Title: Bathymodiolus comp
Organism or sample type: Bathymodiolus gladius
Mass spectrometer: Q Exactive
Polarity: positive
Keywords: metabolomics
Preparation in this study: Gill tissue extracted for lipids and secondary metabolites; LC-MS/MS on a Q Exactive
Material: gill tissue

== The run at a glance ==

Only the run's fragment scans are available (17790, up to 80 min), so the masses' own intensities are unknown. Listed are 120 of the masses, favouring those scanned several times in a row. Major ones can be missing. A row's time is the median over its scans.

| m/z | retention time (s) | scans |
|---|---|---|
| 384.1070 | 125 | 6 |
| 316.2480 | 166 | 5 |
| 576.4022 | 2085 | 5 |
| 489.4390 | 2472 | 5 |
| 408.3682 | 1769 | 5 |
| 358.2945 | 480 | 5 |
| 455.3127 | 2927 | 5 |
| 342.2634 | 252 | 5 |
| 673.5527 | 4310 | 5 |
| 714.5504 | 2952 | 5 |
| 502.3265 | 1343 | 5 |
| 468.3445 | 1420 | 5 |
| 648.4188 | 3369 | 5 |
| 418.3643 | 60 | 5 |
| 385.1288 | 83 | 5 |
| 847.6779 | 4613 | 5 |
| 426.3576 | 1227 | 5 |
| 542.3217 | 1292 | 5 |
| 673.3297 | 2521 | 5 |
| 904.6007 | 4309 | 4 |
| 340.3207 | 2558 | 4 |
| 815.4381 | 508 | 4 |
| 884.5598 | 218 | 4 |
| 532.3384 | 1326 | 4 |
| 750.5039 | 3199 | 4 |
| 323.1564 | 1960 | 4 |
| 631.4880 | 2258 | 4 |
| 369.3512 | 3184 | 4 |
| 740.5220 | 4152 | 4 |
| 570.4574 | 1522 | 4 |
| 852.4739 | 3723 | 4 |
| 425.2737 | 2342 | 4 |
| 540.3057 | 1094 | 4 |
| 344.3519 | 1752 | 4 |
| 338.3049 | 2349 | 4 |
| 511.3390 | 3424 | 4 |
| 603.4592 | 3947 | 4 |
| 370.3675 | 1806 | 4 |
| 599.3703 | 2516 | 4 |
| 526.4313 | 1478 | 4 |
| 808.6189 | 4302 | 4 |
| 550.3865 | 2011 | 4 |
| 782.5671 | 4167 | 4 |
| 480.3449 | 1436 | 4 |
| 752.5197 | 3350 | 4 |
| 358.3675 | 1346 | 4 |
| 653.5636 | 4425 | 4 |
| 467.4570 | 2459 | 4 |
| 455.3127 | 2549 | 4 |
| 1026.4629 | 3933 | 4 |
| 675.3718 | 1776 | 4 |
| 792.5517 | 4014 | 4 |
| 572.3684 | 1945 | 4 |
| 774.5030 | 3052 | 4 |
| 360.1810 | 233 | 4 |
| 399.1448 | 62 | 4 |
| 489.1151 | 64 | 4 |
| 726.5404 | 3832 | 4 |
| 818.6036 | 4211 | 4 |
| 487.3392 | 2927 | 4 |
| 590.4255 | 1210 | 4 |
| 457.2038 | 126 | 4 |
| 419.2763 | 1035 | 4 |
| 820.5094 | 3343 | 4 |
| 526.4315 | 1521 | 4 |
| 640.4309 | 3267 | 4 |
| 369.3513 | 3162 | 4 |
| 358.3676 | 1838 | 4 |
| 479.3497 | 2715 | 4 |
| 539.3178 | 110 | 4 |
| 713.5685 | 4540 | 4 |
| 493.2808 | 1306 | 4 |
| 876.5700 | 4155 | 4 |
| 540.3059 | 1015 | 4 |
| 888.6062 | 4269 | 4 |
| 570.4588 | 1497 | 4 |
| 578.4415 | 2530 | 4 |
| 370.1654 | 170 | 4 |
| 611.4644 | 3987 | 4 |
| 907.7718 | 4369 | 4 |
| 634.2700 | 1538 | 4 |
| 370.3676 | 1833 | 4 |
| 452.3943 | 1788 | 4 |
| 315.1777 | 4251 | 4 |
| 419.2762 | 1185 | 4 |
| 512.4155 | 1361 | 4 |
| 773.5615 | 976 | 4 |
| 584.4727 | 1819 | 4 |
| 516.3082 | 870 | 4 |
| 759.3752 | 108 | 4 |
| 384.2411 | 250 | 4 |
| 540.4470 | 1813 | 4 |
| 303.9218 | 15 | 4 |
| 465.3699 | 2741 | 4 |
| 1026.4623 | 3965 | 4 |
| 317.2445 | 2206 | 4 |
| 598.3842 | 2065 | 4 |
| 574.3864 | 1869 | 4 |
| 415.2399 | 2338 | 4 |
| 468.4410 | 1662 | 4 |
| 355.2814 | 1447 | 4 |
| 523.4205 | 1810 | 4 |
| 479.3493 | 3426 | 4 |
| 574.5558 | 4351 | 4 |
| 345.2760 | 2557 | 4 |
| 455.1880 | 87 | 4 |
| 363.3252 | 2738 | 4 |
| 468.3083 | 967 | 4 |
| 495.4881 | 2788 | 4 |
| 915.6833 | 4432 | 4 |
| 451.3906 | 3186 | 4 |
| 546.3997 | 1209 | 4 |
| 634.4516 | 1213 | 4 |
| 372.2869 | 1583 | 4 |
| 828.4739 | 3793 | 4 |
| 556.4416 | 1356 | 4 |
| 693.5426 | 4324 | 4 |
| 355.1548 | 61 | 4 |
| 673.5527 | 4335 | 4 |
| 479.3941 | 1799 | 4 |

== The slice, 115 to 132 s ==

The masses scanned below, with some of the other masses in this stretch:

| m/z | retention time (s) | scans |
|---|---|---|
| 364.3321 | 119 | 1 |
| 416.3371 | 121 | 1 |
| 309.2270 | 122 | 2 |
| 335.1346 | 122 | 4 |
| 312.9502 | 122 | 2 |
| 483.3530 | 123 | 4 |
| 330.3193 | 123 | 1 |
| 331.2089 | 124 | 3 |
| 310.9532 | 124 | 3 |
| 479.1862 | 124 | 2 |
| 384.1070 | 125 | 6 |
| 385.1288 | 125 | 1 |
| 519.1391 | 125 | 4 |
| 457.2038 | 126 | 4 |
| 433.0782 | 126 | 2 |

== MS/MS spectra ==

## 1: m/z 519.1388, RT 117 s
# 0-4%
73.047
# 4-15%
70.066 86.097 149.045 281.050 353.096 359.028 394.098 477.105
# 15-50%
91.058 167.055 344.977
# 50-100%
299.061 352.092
Likely siloxane background ion. This scan alone may not settle the call.

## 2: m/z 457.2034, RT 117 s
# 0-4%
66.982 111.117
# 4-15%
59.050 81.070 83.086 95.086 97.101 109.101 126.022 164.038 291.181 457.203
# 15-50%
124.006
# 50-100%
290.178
Low-mass fragments fit 109.101 C8H13+, 97.101 C7H13+, 95.086 C7H11+. No confident formula. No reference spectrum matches.

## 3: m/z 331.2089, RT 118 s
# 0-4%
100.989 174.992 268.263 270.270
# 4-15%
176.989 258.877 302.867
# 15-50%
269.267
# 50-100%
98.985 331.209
C15H32NaO6+; most likely C15H32O6 as [M+Na]+. No structure assigned. Another ion of the same compound would help confirm this.

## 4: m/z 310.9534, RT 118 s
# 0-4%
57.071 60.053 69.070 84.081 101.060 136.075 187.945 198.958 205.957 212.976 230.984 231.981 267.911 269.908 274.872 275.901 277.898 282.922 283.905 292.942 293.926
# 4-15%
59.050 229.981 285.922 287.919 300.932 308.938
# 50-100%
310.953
Neutral losses: H3PO4 to 212.976. Low-mass fragments fit 101.060 C5H9O2+, 84.081 C5H10N+. No confident formula. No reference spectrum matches.

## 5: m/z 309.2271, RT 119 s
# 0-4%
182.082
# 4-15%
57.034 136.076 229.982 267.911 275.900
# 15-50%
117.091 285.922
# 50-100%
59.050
C15H33O6+; most likely C15H32O6 as [M+H]+. No structure assigned. Class: Organooxygen compounds. This scan alone may not settle the call.
Fragment ions:
117.091: C6H13O2+ loss of C9H20O4
59.050: C3H7O+
57.034: C3H5O+

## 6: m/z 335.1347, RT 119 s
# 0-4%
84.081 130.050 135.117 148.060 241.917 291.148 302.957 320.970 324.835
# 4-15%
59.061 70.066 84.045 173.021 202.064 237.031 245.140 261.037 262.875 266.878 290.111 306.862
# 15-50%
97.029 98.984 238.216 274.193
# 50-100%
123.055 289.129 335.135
Neutral losses: CH2O2 to 289.129. Low-mass fragments fit 123.055 C6H7N2O+, 97.029 C5H5O2+, 84.045 C4H6NO+, 70.066 C4H8N+, 59.061 C2H7N2+. No confident formula. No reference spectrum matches.

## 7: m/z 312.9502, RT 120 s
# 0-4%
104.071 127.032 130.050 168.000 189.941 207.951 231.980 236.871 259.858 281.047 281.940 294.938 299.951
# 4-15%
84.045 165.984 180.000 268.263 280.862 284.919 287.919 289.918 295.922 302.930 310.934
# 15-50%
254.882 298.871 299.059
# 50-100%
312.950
Likely inorganic or metal-containing ion.

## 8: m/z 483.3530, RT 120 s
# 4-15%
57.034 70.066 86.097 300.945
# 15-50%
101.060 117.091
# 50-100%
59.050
Tentatively PPG (8), CC(O)COC(C)COC(C)COC(C)COC(C)COC(C)COC(C)COC(C)CO (C24H50O9, [M+H]+). Class: Organooxygen compounds.
Fragment ions:
117.091: C6H13O2+
101.060: C5H9O2+
59.050: C3H7O+
57.034: C3H5O+
Candidates for C24H50O9 [M+H]+, with the chance of each:
PPG (8), CC(O)COC(C)COC(C)COC(C)COC(C)COC(C)COC(C)COC(C)CO (0.57)
something else (0.43)

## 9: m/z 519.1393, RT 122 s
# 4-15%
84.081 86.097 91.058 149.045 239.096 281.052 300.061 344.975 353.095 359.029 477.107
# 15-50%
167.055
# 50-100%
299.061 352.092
Likely siloxane background ion. This scan alone may not settle the call.

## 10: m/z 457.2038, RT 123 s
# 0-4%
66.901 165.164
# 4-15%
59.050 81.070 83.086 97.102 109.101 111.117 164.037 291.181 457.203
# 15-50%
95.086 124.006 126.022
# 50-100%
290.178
Low-mass fragments fit 109.101 C8H13+, 95.086 C7H11+, 81.070 C6H9+. No confident formula. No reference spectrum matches.

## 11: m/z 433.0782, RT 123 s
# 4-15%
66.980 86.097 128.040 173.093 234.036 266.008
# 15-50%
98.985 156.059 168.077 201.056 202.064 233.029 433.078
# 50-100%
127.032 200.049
C14H21N6O4S3+; most likely C14H20N6O4S3 as [M+H]+. No structure assigned.
Fragment ions:
433.078: C14H21N6O4S3+ precursor
202.064: C7H12N3O2S+
200.049: C7H10N3O2S+
173.093: C7H13N2O3+
168.077: C7H10N3O2+
156.059: C6H10N3S+
127.032: C5H7N2S+
86.097: C5H12N+
Candidates for C14H20N6O4S3 [M+H]+, with the chance of each:
Cn1cnc(SSSc2ncn(C)c2CC(N)C(=O)O)c1CC(N)C(=O)O (in silico) (0.19)
something else (0.81)

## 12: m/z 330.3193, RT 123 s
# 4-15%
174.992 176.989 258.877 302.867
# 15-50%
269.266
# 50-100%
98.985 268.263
Tentative composition C19H41N2O2+. What was isolated is the M+1 isotope of that ion.

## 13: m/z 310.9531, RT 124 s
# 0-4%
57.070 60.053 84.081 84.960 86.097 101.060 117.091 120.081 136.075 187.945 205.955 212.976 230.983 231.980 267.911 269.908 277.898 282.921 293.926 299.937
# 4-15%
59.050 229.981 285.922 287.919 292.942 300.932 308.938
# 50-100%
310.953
Low-mass fragments fit 101.060 C5H9O2+, 86.097 C5H12N+, 84.081 C5H10N+, 57.070 C4H9+. No confident formula. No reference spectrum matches.

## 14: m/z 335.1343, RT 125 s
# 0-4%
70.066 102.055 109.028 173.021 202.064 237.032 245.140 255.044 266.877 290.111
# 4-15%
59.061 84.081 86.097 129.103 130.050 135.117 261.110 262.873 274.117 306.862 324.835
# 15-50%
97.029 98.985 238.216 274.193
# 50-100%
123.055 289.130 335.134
Neutral losses: CH2O2 to 289.130. Low-mass fragments fit 135.117 C10H15+, 130.050 C5H8NO3+, 129.103 C6H13N2O+, 123.055 C6H7N2O+, 97.029 C5H5O2+, 86.097 C5H12N+, 84.081 C5H10N+. No confident formula. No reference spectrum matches.

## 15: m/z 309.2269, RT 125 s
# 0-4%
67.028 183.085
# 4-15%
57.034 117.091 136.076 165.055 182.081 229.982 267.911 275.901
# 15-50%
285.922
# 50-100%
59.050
C15H33O6+; most likely C15H32O6 as [M+H]+. No structure assigned. This scan alone may not settle the call.
Fragment ions:
117.091: C6H13O2+ loss of C9H20O4
59.050: C3H7O+
57.034: C3H5O+

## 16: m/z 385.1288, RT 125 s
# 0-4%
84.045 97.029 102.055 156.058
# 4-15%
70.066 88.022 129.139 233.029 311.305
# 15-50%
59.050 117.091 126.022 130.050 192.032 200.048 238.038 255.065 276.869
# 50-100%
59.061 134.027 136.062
Tentatively S-adenosylhomocysteine, Nc1ncnc2c1ncn2C1OC(CSCCC(N)C(=O)O)C(O)C1O (C14H20N6O5S, [M+H]+).
Fragment ions:
134.027: C4H8NO2S+
130.050: C5H8NO3+
129.139: C7H17N2+
126.022: C2H8NO3S+
117.091: C6H13O2+
88.022: C3H6NS+
70.066: C4H8N+
59.061: C2H7N2+
59.050: C3H7O+
Candidates for C14H20N6O5S [M+H]+, with the chance of each:
S-adenosylhomocysteine, Nc1ncnc2c1ncn2C1OC(CSCCC(N)C(=O)O)C(O)C1O (0.65)
Nc1ncnc2c1ncn2C1OC(C(O)SCCC(N)C(=O)O)CC1O (0.03)
something else (0.32)

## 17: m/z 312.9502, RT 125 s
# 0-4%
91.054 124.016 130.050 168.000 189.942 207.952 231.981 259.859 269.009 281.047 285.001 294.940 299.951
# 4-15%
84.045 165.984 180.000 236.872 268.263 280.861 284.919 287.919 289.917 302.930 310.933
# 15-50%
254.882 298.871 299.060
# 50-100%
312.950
Neutral losses: H2O to 294.940, C2H4 to 284.919. Low-mass fragments fit 91.054 C7H7+, 84.045 C4H6NO+. Possible markers: 84.045 (glutamate or glutamine fragment). No confident formula. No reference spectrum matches.

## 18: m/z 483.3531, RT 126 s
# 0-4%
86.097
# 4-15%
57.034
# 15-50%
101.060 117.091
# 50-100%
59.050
Tentatively PPG (8), CC(O)COC(C)COC(C)COC(C)COC(C)COC(C)COC(C)COC(C)CO (C24H50O9, [M+H]+).
Fragment ions:
117.091: C6H13O2+
101.060: C5H9O2+
59.050: C3H7O+
57.034: C3H5O+
Candidates for C24H50O9 [M+H]+, with the chance of each:
PPG (8), CC(O)COC(C)COC(C)COC(C)COC(C)COC(C)COC(C)COC(C)CO (0.58)
something else (0.42)

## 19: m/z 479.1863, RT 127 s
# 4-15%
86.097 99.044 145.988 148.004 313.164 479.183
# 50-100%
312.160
Low-mass fragments fit 99.044 C5H7O2+, 86.097 C5H12N+. No confident formula. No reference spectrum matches.

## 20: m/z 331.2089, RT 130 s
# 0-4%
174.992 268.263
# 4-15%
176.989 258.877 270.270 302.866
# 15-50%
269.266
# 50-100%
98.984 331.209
C15H32NaO6+; most likely C15H32O6 as [M+Na]+. No structure assigned. Another ion of the same compound would help confirm this.

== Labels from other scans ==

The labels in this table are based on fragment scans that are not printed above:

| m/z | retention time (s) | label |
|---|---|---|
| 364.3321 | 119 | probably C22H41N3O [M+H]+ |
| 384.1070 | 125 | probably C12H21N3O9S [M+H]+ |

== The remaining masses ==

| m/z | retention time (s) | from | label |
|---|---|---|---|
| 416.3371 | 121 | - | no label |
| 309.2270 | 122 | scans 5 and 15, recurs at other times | probably C15H32O6 [M+H]+ (perhaps background, or a peak's tail) |
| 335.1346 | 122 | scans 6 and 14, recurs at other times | no label (perhaps background, or a peak's tail) |
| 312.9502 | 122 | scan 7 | probably an inorganic or metal-containing ion |
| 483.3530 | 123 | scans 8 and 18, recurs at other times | tentatively PPG (8), C24H50O9 [M+H]+, usually a lab contaminant (perhaps background, or a peak's tail) |
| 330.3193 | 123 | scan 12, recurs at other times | perhaps an isotope peak of C19H41N2O2+ (perhaps background, or a peak's tail) |
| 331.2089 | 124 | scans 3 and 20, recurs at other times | probably C15H32O6 [M+Na]+ (perhaps background, or a peak's tail) |
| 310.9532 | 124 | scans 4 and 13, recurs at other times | no label (perhaps background, or a peak's tail) |
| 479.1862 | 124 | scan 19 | no label |
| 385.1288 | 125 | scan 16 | tentatively S-adenosylhomocysteine, C14H20N6O5S [M+H]+ |
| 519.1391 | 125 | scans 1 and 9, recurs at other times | probably a siloxane background ion (perhaps background, or a peak's tail) |
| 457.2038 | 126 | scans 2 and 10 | no label |
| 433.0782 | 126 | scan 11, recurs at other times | probably C14H20N6O4S3 [M+H]+ (perhaps background, or a peak's tail) |